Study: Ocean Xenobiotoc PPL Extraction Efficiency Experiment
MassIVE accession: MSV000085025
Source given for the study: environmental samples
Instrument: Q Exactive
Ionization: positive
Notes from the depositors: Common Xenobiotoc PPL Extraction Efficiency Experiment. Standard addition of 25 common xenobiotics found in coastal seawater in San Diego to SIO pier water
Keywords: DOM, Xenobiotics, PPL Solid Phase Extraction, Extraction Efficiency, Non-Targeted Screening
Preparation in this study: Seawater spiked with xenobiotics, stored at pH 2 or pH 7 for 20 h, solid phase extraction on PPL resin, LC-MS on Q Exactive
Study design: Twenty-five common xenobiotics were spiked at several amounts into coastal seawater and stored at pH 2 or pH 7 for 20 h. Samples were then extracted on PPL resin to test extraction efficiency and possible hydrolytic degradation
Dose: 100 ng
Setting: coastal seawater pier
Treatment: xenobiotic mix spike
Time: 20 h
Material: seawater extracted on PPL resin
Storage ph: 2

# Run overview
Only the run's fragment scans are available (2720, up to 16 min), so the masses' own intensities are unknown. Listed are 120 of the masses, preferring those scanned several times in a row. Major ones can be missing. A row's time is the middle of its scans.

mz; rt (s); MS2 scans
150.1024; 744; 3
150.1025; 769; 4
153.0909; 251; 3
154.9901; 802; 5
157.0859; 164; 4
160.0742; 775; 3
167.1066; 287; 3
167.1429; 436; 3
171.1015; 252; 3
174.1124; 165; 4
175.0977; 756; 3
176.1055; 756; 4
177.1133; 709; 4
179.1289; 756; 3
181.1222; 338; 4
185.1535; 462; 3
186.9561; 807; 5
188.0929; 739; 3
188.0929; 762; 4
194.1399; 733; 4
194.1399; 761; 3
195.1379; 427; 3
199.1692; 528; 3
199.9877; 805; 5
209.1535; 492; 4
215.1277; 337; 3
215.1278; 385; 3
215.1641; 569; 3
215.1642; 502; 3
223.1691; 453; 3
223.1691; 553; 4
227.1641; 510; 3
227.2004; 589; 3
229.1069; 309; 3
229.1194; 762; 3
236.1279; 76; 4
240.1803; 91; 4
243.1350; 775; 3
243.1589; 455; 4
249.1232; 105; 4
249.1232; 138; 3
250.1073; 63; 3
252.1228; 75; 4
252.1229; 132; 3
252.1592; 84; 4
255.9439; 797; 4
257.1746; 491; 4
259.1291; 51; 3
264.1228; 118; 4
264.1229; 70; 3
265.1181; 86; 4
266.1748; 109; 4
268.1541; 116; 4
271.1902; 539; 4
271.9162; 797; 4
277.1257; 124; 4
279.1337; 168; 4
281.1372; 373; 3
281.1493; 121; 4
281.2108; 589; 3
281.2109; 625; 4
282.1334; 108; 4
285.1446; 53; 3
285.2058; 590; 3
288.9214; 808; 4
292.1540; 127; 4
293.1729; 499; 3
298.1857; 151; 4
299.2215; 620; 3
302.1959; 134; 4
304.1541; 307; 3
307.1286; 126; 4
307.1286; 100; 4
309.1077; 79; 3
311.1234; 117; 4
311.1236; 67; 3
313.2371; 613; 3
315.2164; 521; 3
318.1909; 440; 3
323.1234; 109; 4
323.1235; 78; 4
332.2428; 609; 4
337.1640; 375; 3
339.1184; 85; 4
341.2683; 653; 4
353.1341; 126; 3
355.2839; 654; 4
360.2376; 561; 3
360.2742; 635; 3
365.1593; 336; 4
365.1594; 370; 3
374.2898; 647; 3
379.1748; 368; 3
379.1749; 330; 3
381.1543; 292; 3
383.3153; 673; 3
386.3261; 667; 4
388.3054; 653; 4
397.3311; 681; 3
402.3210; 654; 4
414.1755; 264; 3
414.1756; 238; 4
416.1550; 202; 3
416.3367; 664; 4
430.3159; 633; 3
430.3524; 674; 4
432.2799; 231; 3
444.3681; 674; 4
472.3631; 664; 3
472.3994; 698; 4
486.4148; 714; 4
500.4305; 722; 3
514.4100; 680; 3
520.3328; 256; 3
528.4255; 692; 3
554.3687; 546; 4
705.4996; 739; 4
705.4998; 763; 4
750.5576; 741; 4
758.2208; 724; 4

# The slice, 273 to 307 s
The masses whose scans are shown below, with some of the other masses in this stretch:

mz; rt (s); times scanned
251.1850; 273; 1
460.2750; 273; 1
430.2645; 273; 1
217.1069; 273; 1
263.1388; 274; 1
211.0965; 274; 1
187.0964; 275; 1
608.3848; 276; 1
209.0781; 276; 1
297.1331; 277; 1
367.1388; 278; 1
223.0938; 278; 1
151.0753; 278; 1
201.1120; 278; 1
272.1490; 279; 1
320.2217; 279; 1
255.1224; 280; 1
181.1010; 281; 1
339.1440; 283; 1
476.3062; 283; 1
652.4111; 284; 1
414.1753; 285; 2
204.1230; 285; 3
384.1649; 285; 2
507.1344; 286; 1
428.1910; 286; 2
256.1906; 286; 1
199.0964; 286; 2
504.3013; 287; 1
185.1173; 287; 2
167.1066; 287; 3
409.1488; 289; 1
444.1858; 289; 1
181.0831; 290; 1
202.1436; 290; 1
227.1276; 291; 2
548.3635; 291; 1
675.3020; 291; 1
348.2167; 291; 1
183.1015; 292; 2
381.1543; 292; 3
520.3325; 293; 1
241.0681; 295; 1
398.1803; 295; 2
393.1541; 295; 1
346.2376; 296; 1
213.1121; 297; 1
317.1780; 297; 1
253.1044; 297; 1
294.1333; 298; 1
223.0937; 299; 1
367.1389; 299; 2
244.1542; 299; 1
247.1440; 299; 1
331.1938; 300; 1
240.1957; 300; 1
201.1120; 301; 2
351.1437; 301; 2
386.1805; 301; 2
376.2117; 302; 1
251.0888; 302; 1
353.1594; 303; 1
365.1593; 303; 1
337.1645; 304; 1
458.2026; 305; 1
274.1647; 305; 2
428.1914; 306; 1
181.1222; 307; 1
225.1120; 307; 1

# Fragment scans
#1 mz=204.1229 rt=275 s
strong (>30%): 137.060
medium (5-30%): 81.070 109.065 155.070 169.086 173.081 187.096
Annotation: C9H18NO4+; most likely C9H14O4 as [M+NH4]+. No structure assigned. Estimated probability 0.97.
Ranked candidates for C9H14O4 [M+NH4]+: COC(=O)C12CCC(C)(O1)C(O)C2, p=0.09; methyl 4-(5-oxooxolan-2-yl)butanoate, COC(=O)CCCC1CCC(=O)O1, p=0.06; none of these, p=0.85
Fragment ions: m/z 81.070 C6H9+ (loss of C3H9NO4); m/z 109.065 C7H9O+; m/z 137.060 C8H9O2+; m/z 155.070 C8H11O3+; m/z 169.086 C9H13O3+ (loss of H2O + NH3); m/z 173.081 C8H13O4+ (loss of CH5N); m/z 187.096 C9H15O4+ (loss of NH3)

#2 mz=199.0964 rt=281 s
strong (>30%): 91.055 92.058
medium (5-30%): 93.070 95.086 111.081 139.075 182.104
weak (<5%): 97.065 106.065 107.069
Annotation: C10H15O4+; most likely C10H14O4 as [M+H]+. No structure assigned. Estimated probability 0.95.
Fragment ions: m/z 91.055 C7H7+ (loss of C3H8O4); m/z 93.070 C7H9+ (loss of C3H6O4); m/z 95.086 C7H11+ (loss of C3H4O4); m/z 111.081 C7H11O+ (loss of C3H4O3); m/z 139.075 C8H11O2+ (loss of C2H4O2)

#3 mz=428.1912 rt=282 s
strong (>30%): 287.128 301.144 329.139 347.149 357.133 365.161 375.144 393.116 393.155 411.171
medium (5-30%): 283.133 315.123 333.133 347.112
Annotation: C20H30NO9+; most likely C20H26O9 as [M+NH4]+. No structure assigned. Estimated probability 0.97.
Fragment ions: m/z 283.133 C18H19O3+; m/z 287.128 C17H19O4+; m/z 301.144 C18H21O4+; m/z 315.123 C18H19O5+; m/z 329.139 C19H21O5+; m/z 333.133 C18H21O6+; m/z 347.149 C19H23O6+; m/z 357.133 C20H21O6+; m/z 365.161 C19H25O7+ (loss of CH5NO2); m/z 375.144 C20H23O7+ (loss of 2 H2O + NH3); m/z 393.155 C20H25O8+ (loss of H2O + NH3)

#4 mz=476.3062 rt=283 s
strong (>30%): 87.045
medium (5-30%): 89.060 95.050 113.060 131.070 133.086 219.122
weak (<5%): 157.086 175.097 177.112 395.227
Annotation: Tentatively decaethylene glycol, OCCOCCOCCOCCOCCOCCOCCOCCOCCOCCO (C20H42O11, [M+NH4]+). Estimated probability 0.55. Likely class: Organooxygen compounds.
Ranked candidates for C20H42O11 [M+NH4]+: decaethylene glycol, OCCOCCOCCOCCOCCOCCOCCOCCOCCOCCO, p=0.55; COC(COCCOCCOCCOCCOCCOCCOCCOCCO)OC, p=0.03; none of these, p=0.42
Fragment ions: m/z 87.045 C4H7O2+; m/z 89.060 C4H9O2+; m/z 95.050 C6H7O+; m/z 113.060 C6H9O2+; m/z 131.070 C6H11O3+; m/z 175.097 C8H15O4+; m/z 219.122 C10H19O5+

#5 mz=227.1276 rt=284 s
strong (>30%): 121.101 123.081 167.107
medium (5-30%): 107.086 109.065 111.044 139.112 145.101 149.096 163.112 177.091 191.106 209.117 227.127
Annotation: C12H19O4+; most likely C12H18O4 as [M+H]+. No structure assigned. Estimated probability 0.83.
Fragment ions: m/z 107.086 C8H11+ (loss of C4H8O4); m/z 109.065 C7H9O+ (loss of C5H10O3); m/z 111.044 C6H7O2+ (loss of C6H12O2); m/z 139.112 C9H15O+ (loss of C3H4O3); m/z 145.101 C11H13+; m/z 149.096 C10H13O+ (loss of C2H6O3); m/z 163.112 C11H15O+ (loss of CH2O2 + H2O); m/z 167.107 C10H15O2+ (loss of C2H4O2); m/z 177.091 C11H13O2+; m/z 191.106 C12H15O2+ (loss of 2 H2O); m/z 209.117 C12H17O3+ (loss of H2O); m/z 227.127 precursor

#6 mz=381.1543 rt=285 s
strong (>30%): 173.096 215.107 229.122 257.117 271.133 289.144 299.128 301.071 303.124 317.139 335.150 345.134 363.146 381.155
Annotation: Composition C19H25O8+; not identified further. Estimated probability 1.00.
Fragment ions: m/z 173.096 C12H13O+; m/z 215.107 C14H15O2+ (loss of C5H10O6); m/z 229.122 C15H17O2+ (loss of C4H8O6); m/z 271.133 C17H19O3+ (loss of C2H6O5); m/z 289.144 C17H21O4+ (loss of C2H4O4); m/z 299.128 C18H19O4+; m/z 301.071 C16H13O6+; m/z 303.124 C17H19O5+ (loss of C2H6O3); m/z 317.139 C18H21O5+ (loss of CH2O2 + H2O); m/z 335.150 C18H23O6+ (loss of CH2O2); m/z 345.134 C19H21O6+ (loss of 2 H2O); m/z 363.146 C19H23O7+ (loss of H2O); m/z 381.155 precursor

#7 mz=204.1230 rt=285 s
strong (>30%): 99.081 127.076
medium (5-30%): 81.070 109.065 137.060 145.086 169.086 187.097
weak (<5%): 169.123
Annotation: Composition C9H18NO4+; not identified further. Estimated probability 1.00.
Fragment ions: m/z 81.070 C6H9+ (loss of C3H9NO4); m/z 99.081 C6H11O+ (loss of C3H7NO3); m/z 109.065 C7H9O+; m/z 127.076 C7H11O2+ (loss of C2H7NO2); m/z 137.060 C8H9O2+; m/z 145.086 C7H13O3+ (loss of C2H5NO); m/z 169.086 C9H13O3+ (loss of H2O + NH3); m/z 187.097 C9H15O4+ (loss of NH3)

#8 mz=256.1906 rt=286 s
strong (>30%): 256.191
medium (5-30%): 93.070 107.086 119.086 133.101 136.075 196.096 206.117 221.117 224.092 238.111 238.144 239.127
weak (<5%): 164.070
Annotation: Best ion formula, uncertain: C14H26NO3+. This scan alone may not settle the call. Estimated probability 0.81.
Fragment ions: m/z 93.070 C7H9+ (loss of C7H17NO3); m/z 107.086 C8H11+ (loss of C6H15NO3); m/z 119.086 C9H11+; m/z 136.075 C8H10NO+; m/z 256.191 precursor

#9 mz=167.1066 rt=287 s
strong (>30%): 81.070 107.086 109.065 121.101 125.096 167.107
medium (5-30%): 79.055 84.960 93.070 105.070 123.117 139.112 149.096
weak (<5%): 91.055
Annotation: Composition C10H15O2+; not identified further. May be an in-source fragment. Estimated probability 1.00.
Fragment ions: m/z 79.055 C6H7+ (loss of C4H8O2); m/z 81.070 C6H9+ (loss of C4H6O2); m/z 91.055 C7H7+ (loss of C3H8O2); m/z 93.070 C7H9+ (loss of C3H6O2); m/z 105.070 C8H9+ (loss of C2H6O2); m/z 107.086 C8H11+ (loss of C2H4O2); m/z 109.065 C7H9O+ (loss of C3H6O); m/z 123.117 C9H15+ (loss of CO2); m/z 125.096 C8H13O+ (loss of C2H2O); m/z 139.112 C9H15O+ (loss of CO); m/z 149.096 C10H13O+ (loss of H2O); m/z 167.107 precursor

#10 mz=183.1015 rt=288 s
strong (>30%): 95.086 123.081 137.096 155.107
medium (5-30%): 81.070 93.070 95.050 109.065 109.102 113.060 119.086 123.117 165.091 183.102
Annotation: Composition C10H15O3+; not identified further. Estimated probability 1.00.
Fragment ions: m/z 81.070 C6H9+ (loss of C4H6O3); m/z 93.070 C7H9+ (loss of C3H6O3); m/z 95.050 C6H7O+ (loss of C4H8O2); m/z 95.086 C7H11+ (loss of C3H4O3); m/z 109.065 C7H9O+ (loss of C3H6O2); m/z 109.102 C8H13+ (loss of C2H2O3); m/z 113.060 C6H9O2+ (loss of C4H6O); m/z 119.086 C9H11+ (loss of CH2O2 + H2O); m/z 137.096 C9H13O+ (loss of CH2O2); m/z 155.107 C9H15O2+ (loss of CO); m/z 165.091 C10H13O2+ (loss of H2O); m/z 183.102 precursor

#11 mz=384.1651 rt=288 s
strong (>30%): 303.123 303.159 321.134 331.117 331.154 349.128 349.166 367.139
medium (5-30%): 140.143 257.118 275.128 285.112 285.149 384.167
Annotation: Composition C18H26NO8+; not identified further. Estimated probability 1.00.
Fragment ions: m/z 257.118 C16H17O3+; m/z 275.128 C16H19O4+ (loss of C2H7NO4); m/z 285.112 C17H17O4+; m/z 303.123 C17H19O5+; m/z 321.134 C17H21O6+ (loss of CH5NO2); m/z 349.128 C18H21O7+ (loss of H2O + NH3); m/z 367.139 C18H23O8+ (loss of NH3); m/z 384.167 precursor

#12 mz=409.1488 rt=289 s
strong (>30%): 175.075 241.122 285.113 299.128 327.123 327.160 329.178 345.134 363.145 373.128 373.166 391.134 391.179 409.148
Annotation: C20H25O9+; most likely C20H24O9 as [M+H]+. No structure assigned. Estimated probability 0.94.
Fragment ions: m/z 175.075 C11H11O2+; m/z 241.122 C16H17O2+ (loss of C4H8O7); m/z 285.113 C17H17O4+ (loss of C3H8O5); m/z 299.128 C18H19O4+ (loss of C2H6O5); m/z 327.123 C19H19O5+; m/z 345.134 C19H21O6+ (loss of CH2O2 + H2O); m/z 363.145 C19H23O7+ (loss of CH2O2); m/z 409.148 precursor

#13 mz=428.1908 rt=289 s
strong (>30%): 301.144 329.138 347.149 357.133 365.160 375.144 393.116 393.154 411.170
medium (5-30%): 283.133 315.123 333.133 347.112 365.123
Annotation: C20H30NO9+; most likely C20H26O9 as [M+NH4]+. No structure assigned. Estimated probability 0.98.
Fragment ions: m/z 283.133 C18H19O3+; m/z 301.144 C18H21O4+; m/z 315.123 C18H19O5+; m/z 329.138 C19H21O5+; m/z 333.133 C18H21O6+; m/z 347.149 C19H23O6+; m/z 357.133 C20H21O6+; m/z 365.160 C19H25O7+ (loss of CH5NO2); m/z 375.144 C20H23O7+ (loss of 2 H2O + NH3); m/z 393.154 C20H25O8+ (loss of H2O + NH3)

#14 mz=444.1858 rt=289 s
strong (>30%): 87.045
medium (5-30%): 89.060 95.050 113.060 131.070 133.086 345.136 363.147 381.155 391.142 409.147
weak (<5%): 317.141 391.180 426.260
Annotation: C20H30NO10+; most likely C20H26O10 as [M+NH4]+. No structure assigned. Estimated probability 0.95.
Fragment ions: m/z 87.045 C4H7O2+; m/z 89.060 C4H9O2+; m/z 95.050 C6H7O+; m/z 113.060 C6H9O2+; m/z 131.070 C6H11O3+; m/z 381.155 C19H25O8+ (loss of CH5NO2)

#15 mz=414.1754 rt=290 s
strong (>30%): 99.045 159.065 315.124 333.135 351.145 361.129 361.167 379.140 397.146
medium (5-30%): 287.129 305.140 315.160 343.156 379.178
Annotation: C19H28NO9+; most likely C19H24O9 as [M+NH4]+. No structure assigned. Estimated probability 0.93.
Fragment ions: m/z 99.045 C5H7O2+; m/z 159.065 C7H11O4+; m/z 287.129 C17H19O4+; m/z 305.140 C17H21O5+ (loss of C2H7NO4); m/z 315.124 C18H19O5+; m/z 333.135 C18H21O6+; m/z 351.145 C18H23O7+ (loss of CH5NO2); m/z 361.129 C19H21O7+ (loss of 2 H2O + NH3); m/z 379.140 C19H23O8+ (loss of H2O + NH3)

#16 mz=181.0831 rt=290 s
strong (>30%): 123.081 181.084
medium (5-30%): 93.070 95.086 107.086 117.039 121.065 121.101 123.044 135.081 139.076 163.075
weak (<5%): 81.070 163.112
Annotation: Best ion formula, uncertain: C8H14NaO3+. The call may need more than this one scan. Estimated probability 0.72.
Fragment ions: m/z 81.070 C6H9+ (loss of C2H5NaO3); m/z 93.070 C7H9+; m/z 95.086 C7H11+ (loss of CH3NaO3); m/z 107.086 C8H11+; m/z 121.065 C8H9O+; m/z 139.076 C8H11O2+; m/z 181.084 precursor

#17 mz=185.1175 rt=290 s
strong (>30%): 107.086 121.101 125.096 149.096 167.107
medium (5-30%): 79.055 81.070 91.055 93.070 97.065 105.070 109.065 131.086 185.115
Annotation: Composition C10H17O3+; not identified further. Estimated probability 1.00.
Fragment ions: m/z 79.055 C6H7+ (loss of C4H10O3); m/z 81.070 C6H9+ (loss of C4H8O3); m/z 91.055 C7H7+; m/z 93.070 C7H9+ (loss of C3H8O3); m/z 97.065 C6H9O+ (loss of C4H8O2); m/z 105.070 C8H9+; m/z 107.086 C8H11+ (loss of C2H6O3); m/z 109.065 C7H9O+ (loss of C3H8O2); m/z 125.096 C8H13O+ (loss of C2H4O2); m/z 131.086 C10H11+ (loss of 3 H2O); m/z 149.096 C10H13O+ (loss of 2 H2O); m/z 167.107 C10H15O2+ (loss of H2O); m/z 185.115 precursor

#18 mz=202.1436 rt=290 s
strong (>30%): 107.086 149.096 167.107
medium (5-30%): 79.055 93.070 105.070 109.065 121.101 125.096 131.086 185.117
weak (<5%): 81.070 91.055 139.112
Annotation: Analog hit: a known compound | CC(C)(O)C1CC=C(CCO)C(O)C1 | [M+NH4]+ | delta -16.0313 | -CH4. Formula C10H16O3, [M+NH4]+. Treat the relationship as a lead only.
Fragment ions: m/z 79.055 C6H7+; m/z 81.070 C6H9+ (loss of C4H11NO3); m/z 91.055 C7H7+; m/z 93.070 C7H9+; m/z 105.070 C8H9+; m/z 107.086 C8H11+; m/z 109.065 C7H9O+; m/z 125.096 C8H13O+ (loss of C2H7NO2); m/z 131.086 C10H11+; m/z 149.096 C10H13O+ (loss of 2 H2O + NH3); m/z 167.107 C10H15O2+ (loss of H2O + NH3)

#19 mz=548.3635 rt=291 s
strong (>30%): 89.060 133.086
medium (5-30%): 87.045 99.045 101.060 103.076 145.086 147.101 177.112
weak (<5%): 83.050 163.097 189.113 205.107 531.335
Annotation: Best ion formula, uncertain: C24H54NO12+. Estimated probability 0.51.
Fragment ions: m/z 87.045 C4H7O2+; m/z 89.060 C4H9O2+; m/z 99.045 C5H7O2+; m/z 101.060 C5H9O2+; m/z 103.076 C5H11O2+; m/z 145.086 C7H13O3+; m/z 147.101 C7H15O3+; m/z 163.097 C7H15O4+; m/z 177.112 C8H17O4+

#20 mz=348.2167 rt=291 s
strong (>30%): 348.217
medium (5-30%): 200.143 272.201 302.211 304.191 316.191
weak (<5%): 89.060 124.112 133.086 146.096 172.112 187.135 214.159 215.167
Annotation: Composition C20H30NO4+; not identified further. Estimated probability 1.00.
Fragment ions: m/z 124.112 C8H14N+; m/z 146.096 C10H12N+; m/z 172.112 C12H14N+ (loss of C8H16O4); m/z 187.135 C13H17N+•; m/z 200.143 C14H18N+ (loss of C6H12O4); m/z 214.159 C15H20N+ (loss of C5H10O4); m/z 272.201 C18H26NO+ (loss of C2H4O3); m/z 304.191 C18H26NO3+ (loss of C2H4O); m/z 316.191 C19H26NO3+ (loss of CH4O); m/z 348.217 precursor

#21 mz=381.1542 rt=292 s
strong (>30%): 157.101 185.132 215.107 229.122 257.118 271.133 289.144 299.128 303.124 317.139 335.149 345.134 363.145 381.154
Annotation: C19H25O8+; most likely C19H24O8 as [M+H]+. No structure assigned. Estimated probability 0.95.
Fragment ions: m/z 157.101 C12H13+; m/z 185.132 C14H17+ (loss of C5H8O8); m/z 215.107 C14H15O2+ (loss of C5H10O6); m/z 229.122 C15H17O2+ (loss of C4H8O6); m/z 257.118 C16H17O3+ (loss of C3H8O5); m/z 271.133 C17H19O3+ (loss of C2H6O5); m/z 289.144 C17H21O4+ (loss of C2H4O4); m/z 299.128 C18H19O4+; m/z 303.124 C17H19O5+ (loss of C2H6O3); m/z 317.139 C18H21O5+ (loss of CH2O2 + H2O); m/z 335.149 C18H23O6+ (loss of CH2O2); m/z 345.134 C19H21O6+ (loss of 2 H2O); m/z 363.145 C19H23O7+ (loss of H2O); m/z 381.154 precursor

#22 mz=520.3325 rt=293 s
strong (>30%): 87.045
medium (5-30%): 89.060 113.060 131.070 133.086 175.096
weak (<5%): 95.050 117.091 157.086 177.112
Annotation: [M+NH4]+ of C22H46O12, probably undecaethylene glycol, OCCOCCOCCOCCOCCOCCOCCOCCOCCOCCOCCO. Estimated probability 0.71.
Ranked candidates for C22H46O12 [M+NH4]+: undecaethylene glycol, OCCOCCOCCOCCOCCOCCOCCOCCOCCOCCOCCO, p=0.71; none of these, p=0.29
Fragment ions: m/z 87.045 C4H7O2+; m/z 89.060 C4H9O2+ from *CCOCCO; m/z 95.050 C6H7O+; m/z 113.060 C6H9O2+; m/z 131.070 C6H11O3+; m/z 157.086 C8H13O3+; m/z 175.096 C8H15O4+

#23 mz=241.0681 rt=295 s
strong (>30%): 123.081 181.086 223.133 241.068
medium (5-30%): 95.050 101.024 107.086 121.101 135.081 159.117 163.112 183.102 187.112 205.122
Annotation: Composition C9H14NaO6+; not identified further. This scan alone may not settle the call.

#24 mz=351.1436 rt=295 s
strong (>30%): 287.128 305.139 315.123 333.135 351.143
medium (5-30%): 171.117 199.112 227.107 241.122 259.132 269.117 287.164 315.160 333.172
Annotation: Composition C18H23O7+; not identified further. Estimated probability 1.00.
Fragment ions: m/z 171.117 C13H15+ (loss of C5H8O7); m/z 199.112 C14H15O+ (loss of C4H8O6); m/z 227.107 C15H15O2+ (loss of C3H8O5); m/z 241.122 C16H17O2+ (loss of C2H6O5); m/z 269.117 C17H17O3+; m/z 287.128 C17H19O4+ (loss of CH2O2 + H2O); m/z 305.139 C17H21O5+ (loss of CH2O2); m/z 315.123 C18H19O5+ (loss of 2 H2O); m/z 333.135 C18H21O6+ (loss of H2O); m/z 351.143 precursor

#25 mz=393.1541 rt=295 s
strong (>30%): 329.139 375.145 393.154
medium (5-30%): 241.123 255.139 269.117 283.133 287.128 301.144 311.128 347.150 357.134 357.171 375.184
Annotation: Composition C20H25O8+; not identified further. Estimated probability 1.00.
Fragment ions: m/z 241.123 C16H17O2+ (loss of C4H8O6); m/z 255.139 C17H19O2+ (loss of C3H6O6); m/z 269.117 C17H17O3+ (loss of C3H8O5); m/z 283.133 C18H19O3+ (loss of C2H6O5); m/z 287.128 C17H19O4+ (loss of C3H6O4); m/z 301.144 C18H21O4+ (loss of C2H4O4); m/z 311.128 C19H19O4+; m/z 329.139 C19H21O5+ (loss of CH2O2 + H2O); m/z 347.150 C19H23O6+ (loss of CH2O2); m/z 357.134 C20H21O6+ (loss of 2 H2O); m/z 375.145 C20H23O7+ (loss of H2O); m/z 393.154 precursor

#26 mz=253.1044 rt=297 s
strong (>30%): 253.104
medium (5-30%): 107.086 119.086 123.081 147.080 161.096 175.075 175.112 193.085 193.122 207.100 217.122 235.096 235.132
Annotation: Composition C11H18NaO5+; not identified further. Another ion of the same compound would help confirm this. Estimated probability 0.98.
Fragment ions: m/z 107.086 C8H11+ (loss of C3H7NaO5); m/z 119.086 C9H11+; m/z 147.080 C10H11O+; m/z 161.096 C11H13O+; m/z 175.075 C11H11O2+; m/z 193.085 C11H13O3+; m/z 207.100 C10H16NaO3+ (loss of CH2O2); m/z 235.096 C11H16NaO4+ (loss of H2O); m/z 253.104 precursor

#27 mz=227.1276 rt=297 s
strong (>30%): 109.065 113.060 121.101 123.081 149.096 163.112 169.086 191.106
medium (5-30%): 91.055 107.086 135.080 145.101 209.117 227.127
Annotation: Composition C12H19O4+; not identified further. Estimated probability 1.00.
Fragment ions: m/z 91.055 C7H7+ (loss of C5H12O4); m/z 107.086 C8H11+ (loss of C4H8O4); m/z 109.065 C7H9O+ (loss of C5H10O3); m/z 113.060 C6H9O2+ (loss of C6H10O2); m/z 135.080 C9H11O+ (loss of C3H8O3); m/z 145.101 C11H13+; m/z 149.096 C10H13O+ (loss of C2H6O3); m/z 163.112 C11H15O+ (loss of CH2O2 + H2O); m/z 169.086 C9H13O3+ (loss of C3H6O); m/z 191.106 C12H15O2+ (loss of 2 H2O); m/z 209.117 C12H17O3+ (loss of H2O); m/z 227.127 precursor

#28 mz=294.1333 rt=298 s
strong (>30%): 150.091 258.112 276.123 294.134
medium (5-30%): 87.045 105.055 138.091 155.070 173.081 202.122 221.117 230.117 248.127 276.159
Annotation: C15H20NO5+; most likely C15H19NO5 as [M+H]+. No structure assigned. Estimated probability 0.80.
Fragment ions: m/z 87.045 C4H7O2+; m/z 105.055 C4H9O3+ (loss of C11H11NO2); m/z 138.091 C8H12NO+ (loss of C7H8O4); m/z 150.091 C9H12NO+ (loss of C6H8O4); m/z 155.070 C8H11O3+ (loss of C7H9NO2); m/z 173.081 C8H13O4+ (loss of C7H7NO); m/z 202.122 C13H16NO+ (loss of C2H4O4); m/z 221.117 C13H17O3+ (loss of C2H3NO2); m/z 258.112 C15H16NO3+ (loss of 2 H2O); m/z 276.123 C15H18NO4+ (loss of H2O); m/z 294.134 precursor

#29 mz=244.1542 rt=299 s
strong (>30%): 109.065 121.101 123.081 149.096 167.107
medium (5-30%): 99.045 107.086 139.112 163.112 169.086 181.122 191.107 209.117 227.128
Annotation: Composition C12H22NO4+; not identified further. Estimated probability 1.00.
Fragment ions: m/z 99.045 C5H7O2+ (loss of C7H15NO2); m/z 107.086 C8H11+ (loss of C4H11NO4); m/z 109.065 C7H9O+ (loss of C5H13NO3); m/z 139.112 C9H15O+ (loss of C3H7NO3); m/z 149.096 C10H13O+; m/z 163.112 C11H15O+; m/z 167.107 C10H15O2+ (loss of C2H7NO2); m/z 169.086 C9H13O3+ (loss of C3H9NO); m/z 181.122 C11H17O2+ (loss of CH5NO2); m/z 191.107 C12H15O2+ (loss of 2 H2O + NH3); m/z 209.117 C12H17O3+ (loss of H2O + NH3); m/z 227.128 C12H19O4+ (loss of NH3)

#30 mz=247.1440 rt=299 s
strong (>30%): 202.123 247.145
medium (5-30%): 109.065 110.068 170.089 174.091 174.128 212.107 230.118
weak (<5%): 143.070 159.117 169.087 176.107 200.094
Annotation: Composition C14H19N2O2+; not identified further. Estimated probability 1.00.
Fragment ions: m/z 109.065 C7H9O+ (loss of C7H10N2O); m/z 159.117 C12H15+ (loss of C2H4N2O2); m/z 174.091 C11H12NO+ (loss of C3H7NO); m/z 174.128 C12H16N+ (loss of C2H3NO2); m/z 202.123 C13H16NO+ (loss of CH3NO); m/z 212.107 C14H14NO+ (loss of H2O + NH3); m/z 230.118 C14H16NO2+ (loss of NH3); m/z 247.145 precursor

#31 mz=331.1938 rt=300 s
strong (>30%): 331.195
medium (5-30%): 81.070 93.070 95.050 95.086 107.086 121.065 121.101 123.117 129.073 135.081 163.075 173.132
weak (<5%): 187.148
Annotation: C17H31O4S+ fits the precursor's mass; [M+H]+ of C17H30O4S. Structure not assigned.
Fragment ions: m/z 81.070 C6H9+; m/z 93.070 C7H9+; m/z 95.050 C6H7O+; m/z 95.086 C7H11+; m/z 107.086 C8H11+; m/z 121.065 C8H9O+; m/z 123.117 C9H15+; m/z 129.073 C7H13S+; m/z 135.081 C9H11O+; m/z 163.075 C10H11O2+; m/z 173.132 C13H17+; m/z 187.148 C14H19+; m/z 331.195 precursor

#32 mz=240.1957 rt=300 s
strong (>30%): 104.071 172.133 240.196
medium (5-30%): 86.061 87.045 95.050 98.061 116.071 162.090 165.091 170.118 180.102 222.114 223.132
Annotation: C14H26NO2+; most likely C14H25NO2 as [M+H]+. No structure assigned. Estimated probability 0.89.
Ranked candidates for C14H25NO2 [M+H]+: CC(C)=CCN(CC=C(C)C)CCCC(=O)O (in silico), p=0.11; none of these, p=0.89
Fragment ions: m/z 86.061 C4H8NO+ (loss of C10H18O); m/z 87.045 C4H7O2+ (loss of C10H19N); m/z 95.050 C6H7O+ (loss of C8H19NO); m/z 98.061 C5H8NO+ (loss of C9H18O); m/z 104.071 C4H10NO2+ (loss of C10H16); m/z 116.071 C5H10NO2+ (loss of C9H16); m/z 170.118 C9H16NO2+ (loss of C5H10); m/z 172.133 C9H18NO2+ (loss of C5H8); m/z 240.196 precursor

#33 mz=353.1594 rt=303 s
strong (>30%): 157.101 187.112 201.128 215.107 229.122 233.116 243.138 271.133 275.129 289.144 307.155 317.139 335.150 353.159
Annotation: C18H25O7+; most likely C18H24O7 as [M+H]+. No structure assigned. Estimated probability 0.86.
Fragment ions: m/z 157.101 C12H13+ (loss of C6H12O7); m/z 187.112 C13H15O+ (loss of C5H10O6); m/z 201.128 C14H17O+ (loss of C4H8O6); m/z 215.107 C14H15O2+ (loss of C4H10O5); m/z 243.138 C16H19O2+ (loss of C2H6O5); m/z 271.133 C17H19O3+; m/z 275.129 C16H19O4+ (loss of C2H6O3); m/z 289.144 C17H21O4+ (loss of CH2O2 + H2O); m/z 307.155 C17H23O5+ (loss of CH2O2); m/z 317.139 C18H21O5+ (loss of 2 H2O); m/z 335.150 C18H23O6+ (loss of H2O); m/z 353.159 precursor

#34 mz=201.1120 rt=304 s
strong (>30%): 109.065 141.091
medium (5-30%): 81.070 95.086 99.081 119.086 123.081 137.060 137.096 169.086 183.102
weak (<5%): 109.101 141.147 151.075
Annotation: C10H17O4+; most likely C10H16O4 as [M+H]+. No structure assigned. Estimated probability 0.88.
Fragment ions: m/z 81.070 C6H9+ (loss of C4H8O4); m/z 95.086 C7H11+ (loss of C3H6O4); m/z 99.081 C6H11O+ (loss of C4H6O3); m/z 109.065 C7H9O+ (loss of C3H8O3); m/z 109.101 C8H13+ (loss of C2H4O4); m/z 119.086 C9H11+; m/z 137.060 C8H9O2+; m/z 137.096 C9H13O+ (loss of CH2O2 + H2O); m/z 141.091 C8H13O2+ (loss of C2H4O2); m/z 169.086 C9H13O3+ (loss of CH4O); m/z 183.102 C10H15O3+ (loss of H2O)

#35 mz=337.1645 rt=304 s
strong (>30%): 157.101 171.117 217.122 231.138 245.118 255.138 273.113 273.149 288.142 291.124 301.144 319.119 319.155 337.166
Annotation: C18H25O6+; most likely C18H24O6 as [M+H]+. No structure assigned. Estimated probability 0.94.
Fragment ions: m/z 157.101 C12H13+ (loss of C6H12O6); m/z 171.117 C13H15+ (loss of C5H10O6); m/z 231.138 C15H19O2+ (loss of C3H6O4); m/z 245.118 C15H17O3+ (loss of C3H8O3); m/z 255.138 C17H19O2+; m/z 273.113 C16H17O4+; m/z 273.149 C17H21O3+ (loss of CH2O2 + H2O); m/z 291.124 C16H19O5+ (loss of C2H6O); m/z 301.144 C18H21O4+ (loss of 2 H2O); m/z 319.155 C18H23O5+ (loss of H2O); m/z 337.166 precursor

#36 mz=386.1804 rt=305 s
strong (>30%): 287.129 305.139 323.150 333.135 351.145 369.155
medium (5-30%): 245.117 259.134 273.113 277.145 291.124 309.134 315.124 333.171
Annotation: C18H28NO8+; most likely C18H24O8 as [M+NH4]+. No structure assigned. Estimated probability 0.99.
Fragment ions: m/z 245.117 C15H17O3+; m/z 259.134 C16H19O3+; m/z 273.113 C16H17O4+; m/z 277.145 C16H21O4+ (loss of C2H7NO4); m/z 287.129 C17H19O4+; m/z 291.124 C16H19O5+; m/z 305.139 C17H21O5+; m/z 309.134 C16H21O6+ (loss of C2H7NO2); m/z 315.124 C18H19O5+; m/z 323.150 C17H23O6+ (loss of CH5NO2); m/z 333.135 C18H21O6+ (loss of 2 H2O + NH3); m/z 351.145 C18H23O7+ (loss of H2O + NH3); m/z 369.155 C18H25O8+ (loss of NH3)

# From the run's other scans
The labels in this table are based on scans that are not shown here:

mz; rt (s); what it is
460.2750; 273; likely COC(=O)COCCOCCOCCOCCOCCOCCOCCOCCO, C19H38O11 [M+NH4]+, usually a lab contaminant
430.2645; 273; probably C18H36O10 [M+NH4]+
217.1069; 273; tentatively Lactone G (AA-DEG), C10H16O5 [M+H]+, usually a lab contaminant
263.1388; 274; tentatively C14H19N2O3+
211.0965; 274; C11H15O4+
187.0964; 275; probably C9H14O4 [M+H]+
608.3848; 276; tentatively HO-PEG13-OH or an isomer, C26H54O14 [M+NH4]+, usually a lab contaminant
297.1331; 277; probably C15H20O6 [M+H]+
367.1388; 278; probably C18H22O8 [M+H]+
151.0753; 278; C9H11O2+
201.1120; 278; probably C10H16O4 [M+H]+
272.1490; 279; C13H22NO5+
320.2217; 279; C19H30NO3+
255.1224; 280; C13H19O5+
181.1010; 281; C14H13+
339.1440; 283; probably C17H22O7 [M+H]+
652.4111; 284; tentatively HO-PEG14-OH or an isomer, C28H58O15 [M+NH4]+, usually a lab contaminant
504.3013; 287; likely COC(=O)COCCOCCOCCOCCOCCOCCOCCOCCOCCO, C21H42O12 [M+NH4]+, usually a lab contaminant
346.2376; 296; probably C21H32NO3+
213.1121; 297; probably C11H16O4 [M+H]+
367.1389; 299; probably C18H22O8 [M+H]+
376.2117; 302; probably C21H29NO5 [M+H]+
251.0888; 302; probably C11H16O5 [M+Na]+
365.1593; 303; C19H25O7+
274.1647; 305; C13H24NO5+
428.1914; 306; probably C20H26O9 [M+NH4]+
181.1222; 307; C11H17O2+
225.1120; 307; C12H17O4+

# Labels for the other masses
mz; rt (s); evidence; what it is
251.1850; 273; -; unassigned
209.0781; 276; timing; probably [M+Na]+ of the molecule that gives 187.0964 (C9H14O4)
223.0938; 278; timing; probably [M+Na]+ of the molecule that gives 201.1120 (C10H16O4)
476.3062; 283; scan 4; tentatively decaethylene glycol, C20H42O11 [M+NH4]+, usually a lab contaminant
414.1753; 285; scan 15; probably C19H24O9 [M+NH4]+
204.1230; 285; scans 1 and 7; probably C9H14O4 [M+NH4]+
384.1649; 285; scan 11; C18H26NO8+
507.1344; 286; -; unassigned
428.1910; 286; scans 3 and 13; probably C20H26O9 [M+NH4]+
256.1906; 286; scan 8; tentatively C14H26NO3+
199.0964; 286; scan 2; probably C10H14O4 [M+H]+
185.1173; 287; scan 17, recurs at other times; C10H17O3+ (perhaps background, or a peak's tail)
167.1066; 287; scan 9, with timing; probably [M+H-H2O]+ of the molecule that gives 202.1436 (C10H16O3)
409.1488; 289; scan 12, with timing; probably [M+H-H2O]+ of the molecule that gives 444.1858 (C20H26O10)
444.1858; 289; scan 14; probably C20H26O10 [M+NH4]+
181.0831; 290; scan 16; tentatively C8H14NaO3+
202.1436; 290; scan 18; probably C10H16O3 [M+NH4]+
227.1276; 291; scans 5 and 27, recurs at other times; probably C12H18O4 [M+H]+ (perhaps background, or a peak's tail)
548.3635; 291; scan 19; tentatively C24H54NO12+, in a PEG-type series, so probably a contaminant
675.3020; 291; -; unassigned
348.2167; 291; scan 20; C20H30NO4+
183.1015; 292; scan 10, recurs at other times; C10H15O3+ (perhaps background, or a peak's tail)
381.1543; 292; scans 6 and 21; probably C19H24O8 [M+H]+
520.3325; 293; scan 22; likely undecaethylene glycol, C22H46O12 [M+NH4]+, usually a lab contaminant
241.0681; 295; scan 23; probably C9H14NaO6+
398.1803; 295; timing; probably [M+NH4]+ of the molecule that gives 381.1543 (C19H24O8)
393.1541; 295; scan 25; C20H25O8+
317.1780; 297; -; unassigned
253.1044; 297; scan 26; probably C11H18NaO5+
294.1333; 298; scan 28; probably C15H19NO5 [M+H]+
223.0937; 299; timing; probably [M+Na]+ of the molecule that gives 201.1120 (C10H16O4)
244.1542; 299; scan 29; C12H22NO4+
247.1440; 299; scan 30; C14H19N2O2+
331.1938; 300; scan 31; probably C17H30O4S [M+H]+
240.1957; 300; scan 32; probably C14H25NO2 [M+H]+
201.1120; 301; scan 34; probably C10H16O4 [M+H]+
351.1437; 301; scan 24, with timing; probably [M+H-H2O]+ of the molecule that gives 386.1805 (C18H24O8)
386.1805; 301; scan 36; probably C18H24O8 [M+NH4]+
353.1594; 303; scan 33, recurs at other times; probably C18H24O7 [M+H]+ (perhaps background, or a peak's tail)
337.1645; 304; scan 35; probably C18H24O6 [M+H]+
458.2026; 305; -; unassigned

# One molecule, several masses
- At 275 s, 2 masses probably come from one molecule, C9H14O4: 187.0964 [M+H]+ and 209.0781 [M+Na]+.
- At 278 s, 2 masses probably come from one molecule, C10H16O4: 201.1120 [M+H]+ and 223.0938 [M+Na]+.
- At 289 s, 2 masses probably come from one molecule, C20H26O10: 444.1858 [M+NH4]+ and 409.1488 [M+H-H2O]+.
- At 290 s, 2 masses probably come from one molecule, C10H16O3: 202.1436 [M+NH4]+ and 167.1066 [M+H-H2O]+.
- At 292 s, 2 masses probably come from one molecule, C19H24O8: 381.1543 [M+H]+ and 398.1803 [M+NH4]+.
- At 301 s, 2 masses probably come from one molecule, C10H16O4: 201.1120 [M+H]+ and 223.0937 [M+Na]+.
- At 301 s, 2 masses probably come from one molecule, C18H24O8: 386.1805 [M+NH4]+ and 351.1437 [M+H-H2O]+.